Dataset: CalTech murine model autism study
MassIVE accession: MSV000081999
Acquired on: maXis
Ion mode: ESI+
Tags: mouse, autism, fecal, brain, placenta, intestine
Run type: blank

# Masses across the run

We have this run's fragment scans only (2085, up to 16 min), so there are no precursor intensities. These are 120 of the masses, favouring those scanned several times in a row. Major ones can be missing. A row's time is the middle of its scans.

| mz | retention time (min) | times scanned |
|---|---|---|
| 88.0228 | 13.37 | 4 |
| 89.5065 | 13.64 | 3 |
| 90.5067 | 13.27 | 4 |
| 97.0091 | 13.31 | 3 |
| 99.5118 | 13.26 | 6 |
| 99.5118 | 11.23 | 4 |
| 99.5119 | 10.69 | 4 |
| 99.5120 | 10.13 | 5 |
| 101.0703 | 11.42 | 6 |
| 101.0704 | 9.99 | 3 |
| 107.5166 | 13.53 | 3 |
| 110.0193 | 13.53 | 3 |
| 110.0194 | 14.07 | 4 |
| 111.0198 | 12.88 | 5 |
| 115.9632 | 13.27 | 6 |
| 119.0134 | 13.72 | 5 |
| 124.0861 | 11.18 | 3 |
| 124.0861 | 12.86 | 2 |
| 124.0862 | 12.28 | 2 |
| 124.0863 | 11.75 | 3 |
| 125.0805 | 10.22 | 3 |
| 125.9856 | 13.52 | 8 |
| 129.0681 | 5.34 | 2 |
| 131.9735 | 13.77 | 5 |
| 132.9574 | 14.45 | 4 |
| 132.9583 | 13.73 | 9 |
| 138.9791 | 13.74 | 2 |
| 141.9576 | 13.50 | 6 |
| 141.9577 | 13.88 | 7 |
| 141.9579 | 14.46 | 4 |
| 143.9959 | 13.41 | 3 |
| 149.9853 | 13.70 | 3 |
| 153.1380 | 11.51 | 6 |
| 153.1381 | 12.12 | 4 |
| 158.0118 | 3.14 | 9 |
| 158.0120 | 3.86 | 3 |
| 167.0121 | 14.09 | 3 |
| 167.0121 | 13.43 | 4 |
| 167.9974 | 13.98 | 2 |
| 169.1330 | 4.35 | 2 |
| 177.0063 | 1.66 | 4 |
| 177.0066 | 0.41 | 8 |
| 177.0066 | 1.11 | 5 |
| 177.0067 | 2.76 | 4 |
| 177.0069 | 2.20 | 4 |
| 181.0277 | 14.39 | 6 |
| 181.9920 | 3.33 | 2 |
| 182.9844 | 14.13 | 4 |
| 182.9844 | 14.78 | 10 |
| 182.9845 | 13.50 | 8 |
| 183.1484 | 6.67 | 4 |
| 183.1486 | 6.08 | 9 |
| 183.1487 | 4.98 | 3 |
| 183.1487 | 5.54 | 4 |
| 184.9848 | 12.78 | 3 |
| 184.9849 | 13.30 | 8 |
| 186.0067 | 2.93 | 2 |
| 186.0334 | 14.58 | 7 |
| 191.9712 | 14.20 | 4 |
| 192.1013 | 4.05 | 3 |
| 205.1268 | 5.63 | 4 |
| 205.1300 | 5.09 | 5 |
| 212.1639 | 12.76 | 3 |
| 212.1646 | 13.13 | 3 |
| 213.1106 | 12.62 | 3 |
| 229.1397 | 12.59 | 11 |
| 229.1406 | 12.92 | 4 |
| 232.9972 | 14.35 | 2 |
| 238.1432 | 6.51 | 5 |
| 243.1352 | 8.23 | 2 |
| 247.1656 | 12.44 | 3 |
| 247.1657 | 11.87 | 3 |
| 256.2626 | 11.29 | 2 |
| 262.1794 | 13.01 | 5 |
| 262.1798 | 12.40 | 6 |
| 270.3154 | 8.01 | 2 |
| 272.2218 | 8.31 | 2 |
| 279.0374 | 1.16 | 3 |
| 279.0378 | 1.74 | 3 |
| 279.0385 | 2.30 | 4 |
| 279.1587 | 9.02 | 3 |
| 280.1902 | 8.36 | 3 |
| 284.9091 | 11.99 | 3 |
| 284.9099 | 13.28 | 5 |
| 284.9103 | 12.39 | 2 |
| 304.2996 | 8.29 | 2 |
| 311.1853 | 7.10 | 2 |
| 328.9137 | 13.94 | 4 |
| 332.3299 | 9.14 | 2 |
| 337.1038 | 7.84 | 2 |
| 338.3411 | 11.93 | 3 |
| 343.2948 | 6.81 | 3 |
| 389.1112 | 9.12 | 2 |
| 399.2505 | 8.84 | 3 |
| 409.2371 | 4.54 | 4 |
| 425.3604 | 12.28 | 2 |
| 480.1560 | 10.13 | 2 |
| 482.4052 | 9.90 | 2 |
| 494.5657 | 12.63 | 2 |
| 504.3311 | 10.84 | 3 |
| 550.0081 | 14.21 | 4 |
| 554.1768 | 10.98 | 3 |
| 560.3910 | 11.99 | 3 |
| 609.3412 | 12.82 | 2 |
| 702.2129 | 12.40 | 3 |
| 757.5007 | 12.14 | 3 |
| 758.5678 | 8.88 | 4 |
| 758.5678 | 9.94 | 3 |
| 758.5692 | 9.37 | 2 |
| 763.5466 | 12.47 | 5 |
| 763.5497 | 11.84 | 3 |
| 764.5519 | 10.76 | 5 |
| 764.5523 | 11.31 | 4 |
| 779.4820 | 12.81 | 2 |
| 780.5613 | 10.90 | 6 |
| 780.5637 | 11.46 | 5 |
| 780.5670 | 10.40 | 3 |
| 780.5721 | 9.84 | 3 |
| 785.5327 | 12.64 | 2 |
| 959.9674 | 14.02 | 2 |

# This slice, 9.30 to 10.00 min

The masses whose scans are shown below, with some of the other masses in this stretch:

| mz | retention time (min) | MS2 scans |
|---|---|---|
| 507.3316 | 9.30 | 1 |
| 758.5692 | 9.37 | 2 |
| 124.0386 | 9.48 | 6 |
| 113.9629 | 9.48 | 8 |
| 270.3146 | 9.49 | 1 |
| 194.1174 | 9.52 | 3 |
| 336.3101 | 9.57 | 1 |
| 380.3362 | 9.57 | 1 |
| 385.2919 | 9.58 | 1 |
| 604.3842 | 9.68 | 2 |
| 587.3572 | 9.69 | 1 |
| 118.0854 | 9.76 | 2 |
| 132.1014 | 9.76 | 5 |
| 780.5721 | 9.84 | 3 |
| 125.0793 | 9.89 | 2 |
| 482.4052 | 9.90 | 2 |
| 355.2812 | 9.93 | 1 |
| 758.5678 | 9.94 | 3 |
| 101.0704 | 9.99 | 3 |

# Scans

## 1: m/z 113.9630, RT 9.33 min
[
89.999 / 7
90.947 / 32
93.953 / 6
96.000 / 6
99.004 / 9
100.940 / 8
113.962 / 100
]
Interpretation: Reads as inorganic or metal-containing ion.

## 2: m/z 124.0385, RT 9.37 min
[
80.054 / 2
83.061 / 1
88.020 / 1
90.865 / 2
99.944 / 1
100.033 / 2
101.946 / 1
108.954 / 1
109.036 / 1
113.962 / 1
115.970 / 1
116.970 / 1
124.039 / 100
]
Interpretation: Best ion formula, uncertain: C6H6NO2+. This scan alone may not settle the call.

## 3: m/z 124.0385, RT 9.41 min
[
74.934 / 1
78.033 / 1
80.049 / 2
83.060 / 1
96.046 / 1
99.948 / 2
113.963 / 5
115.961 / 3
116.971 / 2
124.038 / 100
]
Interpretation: Mass differences fit CO2 to 80.049, CH2O2 to 78.033. Best ion formula, uncertain: C6H6NO2+. This scan alone may not settle the call.

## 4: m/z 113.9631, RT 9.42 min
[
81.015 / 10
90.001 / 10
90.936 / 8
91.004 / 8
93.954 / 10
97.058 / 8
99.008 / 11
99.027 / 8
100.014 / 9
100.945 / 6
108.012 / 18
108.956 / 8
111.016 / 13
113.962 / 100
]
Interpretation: Reads as iron adduct ion (FeC2H4NO+). This scan alone may not settle the call.

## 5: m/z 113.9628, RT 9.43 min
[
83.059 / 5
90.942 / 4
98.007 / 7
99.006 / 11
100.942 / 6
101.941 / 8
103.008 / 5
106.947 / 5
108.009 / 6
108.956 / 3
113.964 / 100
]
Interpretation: Reads as inorganic or metal-containing ion. This scan alone may not settle the call.

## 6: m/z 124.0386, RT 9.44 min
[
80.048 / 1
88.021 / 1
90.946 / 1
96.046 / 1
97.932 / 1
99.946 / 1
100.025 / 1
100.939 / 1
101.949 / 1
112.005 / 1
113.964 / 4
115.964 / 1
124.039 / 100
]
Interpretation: Mass differences fit CO2 to 80.048. Composition C6H6NO2+; not identified further. This scan alone may not settle the call.

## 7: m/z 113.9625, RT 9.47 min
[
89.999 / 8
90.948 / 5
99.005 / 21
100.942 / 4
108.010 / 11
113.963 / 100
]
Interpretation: Reads as inorganic or metal-containing ion. This scan alone may not settle the call.

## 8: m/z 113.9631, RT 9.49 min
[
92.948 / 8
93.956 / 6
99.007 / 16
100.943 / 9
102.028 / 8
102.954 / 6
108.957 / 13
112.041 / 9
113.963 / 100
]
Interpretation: Reads as inorganic or metal-containing ion. This scan alone may not settle the call.

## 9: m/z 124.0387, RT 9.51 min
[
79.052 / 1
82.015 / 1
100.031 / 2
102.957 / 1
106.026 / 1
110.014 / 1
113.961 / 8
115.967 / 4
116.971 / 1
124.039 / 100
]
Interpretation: Composition C6H6NO2+; not identified further. This scan alone may not settle the call.

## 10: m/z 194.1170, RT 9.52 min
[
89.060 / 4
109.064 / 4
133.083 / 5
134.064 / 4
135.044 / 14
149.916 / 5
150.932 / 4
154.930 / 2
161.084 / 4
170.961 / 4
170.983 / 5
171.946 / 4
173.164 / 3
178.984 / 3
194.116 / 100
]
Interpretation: Mass differences fit C3H9N to 135.044. Likely formula C11H15NO2 ([M+H]+, ion C11H16NO2+).

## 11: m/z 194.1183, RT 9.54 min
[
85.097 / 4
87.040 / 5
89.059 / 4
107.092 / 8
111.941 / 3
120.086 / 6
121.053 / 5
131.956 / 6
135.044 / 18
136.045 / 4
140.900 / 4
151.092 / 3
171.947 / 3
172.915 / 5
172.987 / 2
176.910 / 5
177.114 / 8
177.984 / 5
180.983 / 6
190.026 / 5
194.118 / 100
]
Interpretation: Mass differences fit C3H9N to 135.044. Best ion formula, uncertain: C11H16NO2+. This scan alone may not settle the call.

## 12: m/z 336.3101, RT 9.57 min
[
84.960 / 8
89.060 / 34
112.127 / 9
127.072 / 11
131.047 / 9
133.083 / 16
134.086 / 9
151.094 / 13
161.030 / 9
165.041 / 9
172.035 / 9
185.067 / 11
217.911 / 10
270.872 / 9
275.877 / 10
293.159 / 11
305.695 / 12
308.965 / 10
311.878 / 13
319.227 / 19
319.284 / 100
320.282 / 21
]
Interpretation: Mass differences fit NH3 to 319.284. Formula: undetermined. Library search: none.

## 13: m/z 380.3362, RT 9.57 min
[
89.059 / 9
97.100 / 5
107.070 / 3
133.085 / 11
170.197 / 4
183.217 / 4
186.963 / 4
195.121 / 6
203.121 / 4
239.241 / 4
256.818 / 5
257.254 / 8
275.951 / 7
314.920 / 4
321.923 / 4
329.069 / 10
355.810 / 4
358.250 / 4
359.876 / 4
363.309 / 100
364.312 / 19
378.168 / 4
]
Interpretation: Mass differences fit NH3 to 363.309. Formula: undetermined. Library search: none.

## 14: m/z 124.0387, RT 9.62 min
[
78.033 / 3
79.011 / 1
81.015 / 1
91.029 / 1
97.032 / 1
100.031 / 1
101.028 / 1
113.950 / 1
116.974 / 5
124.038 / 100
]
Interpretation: Mass differences fit CH2O2 to 78.033. Best ion formula, uncertain: C6H6NO2+.

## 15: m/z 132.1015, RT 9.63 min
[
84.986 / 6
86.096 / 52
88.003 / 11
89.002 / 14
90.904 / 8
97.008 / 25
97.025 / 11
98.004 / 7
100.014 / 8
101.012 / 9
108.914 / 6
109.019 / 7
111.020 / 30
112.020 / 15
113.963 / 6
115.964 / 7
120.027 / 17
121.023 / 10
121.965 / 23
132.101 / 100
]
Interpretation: Mass differences fit CH2O2 to 86.096. Likely formula C6H13NO2 ([M+H]+, ion C6H14NO2+).

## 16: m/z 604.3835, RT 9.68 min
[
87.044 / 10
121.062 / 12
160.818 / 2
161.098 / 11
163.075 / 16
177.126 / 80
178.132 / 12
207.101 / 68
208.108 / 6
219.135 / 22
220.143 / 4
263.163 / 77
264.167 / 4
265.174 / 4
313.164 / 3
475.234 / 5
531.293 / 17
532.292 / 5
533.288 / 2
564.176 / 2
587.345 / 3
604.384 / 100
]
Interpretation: [M+NH4]+ of C34H50O8: Cc1cc(CCC(=O)OCCOCCOCCOC(=O)CCc2cc(C)c(O)c(C(C)(C)C)c2)cc(C(C)(C)C)c1O, or an isomer much like it. Class: Benzene and substituted derivatives.
Ranked candidates for C34H50O8 [M+NH4]+: Cc1cc(CCC(=O)OCCOCCOCCOC(=O)CCc2cc(C)c(O)c(C(C)(C)C)c2)cc(C(C)(C)C)c1O: 0.41 | other: 0.59

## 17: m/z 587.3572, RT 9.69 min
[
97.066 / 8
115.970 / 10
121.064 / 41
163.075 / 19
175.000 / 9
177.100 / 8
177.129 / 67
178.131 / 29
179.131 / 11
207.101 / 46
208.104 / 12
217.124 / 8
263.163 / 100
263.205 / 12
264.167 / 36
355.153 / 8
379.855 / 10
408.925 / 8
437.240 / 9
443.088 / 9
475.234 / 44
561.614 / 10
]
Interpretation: Comes out with scan 16, and the two masses fit one molecule, C34H50O8, as [M+NH4]+ there and [M+H]+ here. Tentatively Cc1cc(CCC(=O)OCCOCCOCCOC(=O)CCc2cc(C)c(O)c(C(C)(C)C)c2)cc(C(C)(C)C)c1O or a related isomer (C34H50O8, [M+H]+). Class: Benzene and substituted derivatives.
Ranked candidates for C34H50O8 [M+H]+: Cc1cc(CCC(=O)OCCOCCOCCOC(=O)CCc2cc(C)c(O)c(C(C)(C)C)c2)cc(C(C)(C)C)c1O: 0.31 | Cc1cc(CCC(=O)OCCOCCOCCOC(=O)CCc2cc(C)c(O)cc2C(C)(C)C)c(C(C)(C)C)cc1O: 0.03 | other: 0.66

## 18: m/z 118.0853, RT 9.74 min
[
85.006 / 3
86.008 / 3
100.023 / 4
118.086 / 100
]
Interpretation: Best ion formula, uncertain: C5H12NO2+. This scan alone may not settle the call.

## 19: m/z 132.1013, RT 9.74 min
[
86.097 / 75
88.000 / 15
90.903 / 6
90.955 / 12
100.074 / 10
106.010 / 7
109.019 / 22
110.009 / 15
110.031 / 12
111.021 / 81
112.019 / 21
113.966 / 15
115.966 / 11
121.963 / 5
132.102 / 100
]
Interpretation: Composition C6H14NO2+; not identified further.

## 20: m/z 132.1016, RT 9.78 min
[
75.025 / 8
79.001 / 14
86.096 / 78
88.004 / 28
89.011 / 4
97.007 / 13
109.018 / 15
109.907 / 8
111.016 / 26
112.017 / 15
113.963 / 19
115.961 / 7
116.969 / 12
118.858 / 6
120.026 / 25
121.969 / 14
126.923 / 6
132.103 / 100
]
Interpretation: Mass differences fit CH2O2 to 86.096. Tentatively Leucine, CC(C)CC(N)C(=O)O or a related isomer (C6H13NO2, [M+H]+).

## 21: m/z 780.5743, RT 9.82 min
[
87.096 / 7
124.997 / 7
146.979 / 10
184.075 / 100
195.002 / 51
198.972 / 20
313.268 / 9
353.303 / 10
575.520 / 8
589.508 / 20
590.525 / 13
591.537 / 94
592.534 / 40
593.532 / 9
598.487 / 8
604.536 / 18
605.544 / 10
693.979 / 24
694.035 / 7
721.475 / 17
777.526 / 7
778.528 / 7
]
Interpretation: Best ion formula, uncertain: C41H83NO10P+. Class: Glycerophospholipids.

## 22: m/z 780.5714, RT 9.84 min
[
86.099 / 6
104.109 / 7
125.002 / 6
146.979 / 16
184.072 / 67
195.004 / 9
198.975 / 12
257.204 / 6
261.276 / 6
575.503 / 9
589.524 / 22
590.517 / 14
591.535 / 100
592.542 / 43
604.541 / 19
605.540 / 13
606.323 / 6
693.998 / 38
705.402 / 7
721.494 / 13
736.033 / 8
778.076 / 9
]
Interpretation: Mass differences fit C3H9N to 721.494, C6H8O6 to 604.541. Best ion formula, uncertain: C41H83NO10P+. Class: Glycerophospholipids. This scan alone may not settle the call.

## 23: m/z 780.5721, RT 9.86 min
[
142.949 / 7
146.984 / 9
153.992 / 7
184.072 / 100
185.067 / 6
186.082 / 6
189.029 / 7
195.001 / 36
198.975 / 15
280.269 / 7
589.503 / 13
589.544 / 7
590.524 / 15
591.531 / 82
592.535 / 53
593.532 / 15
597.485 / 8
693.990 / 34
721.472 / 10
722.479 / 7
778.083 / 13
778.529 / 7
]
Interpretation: Best ion formula, uncertain: C41H83NO10P+. Class: Glycerophospholipids. This scan alone may not settle the call.

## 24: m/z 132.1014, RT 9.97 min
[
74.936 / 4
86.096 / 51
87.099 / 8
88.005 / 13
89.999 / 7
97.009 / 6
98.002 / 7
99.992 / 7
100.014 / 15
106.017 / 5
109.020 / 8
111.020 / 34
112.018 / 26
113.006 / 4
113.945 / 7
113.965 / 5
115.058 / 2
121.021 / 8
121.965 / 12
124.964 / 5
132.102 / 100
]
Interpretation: Mass differences fit CH2O2 to 86.096. Tentatively Leucine, CC(C)CC(N)C(=O)O or a related isomer (C6H13NO2, [M+H]+).

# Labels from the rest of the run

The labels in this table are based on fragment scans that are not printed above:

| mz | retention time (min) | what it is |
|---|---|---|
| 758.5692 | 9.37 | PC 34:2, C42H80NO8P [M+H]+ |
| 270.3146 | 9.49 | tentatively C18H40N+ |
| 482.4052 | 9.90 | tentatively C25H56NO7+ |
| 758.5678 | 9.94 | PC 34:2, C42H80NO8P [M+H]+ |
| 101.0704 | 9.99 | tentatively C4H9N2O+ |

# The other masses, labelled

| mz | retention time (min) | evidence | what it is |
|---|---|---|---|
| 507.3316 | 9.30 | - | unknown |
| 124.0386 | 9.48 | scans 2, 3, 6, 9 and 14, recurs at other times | tentatively C6H6NO2+ (perhaps background, or a peak's tail) |
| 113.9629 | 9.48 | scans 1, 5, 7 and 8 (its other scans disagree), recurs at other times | probably an inorganic or metal-containing ion (perhaps background, or a peak's tail) |
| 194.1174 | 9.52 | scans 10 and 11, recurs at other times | probably C11H15NO2 [M+H]+ (perhaps background, or a peak's tail) |
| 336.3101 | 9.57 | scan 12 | unknown |
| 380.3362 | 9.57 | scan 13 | unknown |
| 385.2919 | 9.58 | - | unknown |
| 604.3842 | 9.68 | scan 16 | Cc1cc(CCC(=O)OCCOCCOCCOC(=O)CCc2cc(C)c(O)c(C(C)(C)C)c2)cc(C(C)(C)C)c1O or an isomer, C34H50O8 [M+NH4]+, usually a lab contaminant |
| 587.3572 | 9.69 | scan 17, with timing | probably [M+H]+ of the molecule that gives 604.3842 (C34H50O8), usually a lab contaminant |
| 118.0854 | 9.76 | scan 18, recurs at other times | tentatively C5H12NO2+ (perhaps background, or a peak's tail) |
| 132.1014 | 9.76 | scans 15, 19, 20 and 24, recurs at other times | tentatively Leucine or an isomer, C6H13NO2 [M+H]+ (perhaps background, or a peak's tail) |
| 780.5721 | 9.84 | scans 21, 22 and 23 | tentatively C41H83NO10P+ |
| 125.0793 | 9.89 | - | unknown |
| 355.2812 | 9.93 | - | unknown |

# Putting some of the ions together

- At 9.68 min, 2 masses probably come from one molecule, Cc1cc(CCC(=O)OCCOCCOCCOC(=O)CCc2cc(C)c(O)c(C(C)(C)C)c2)cc(C(C)(C)C)c1O or an isomer (C34H50O8), usually a lab contaminant: 604.3842 [M+NH4]+ and 587.3572 [M+H]+.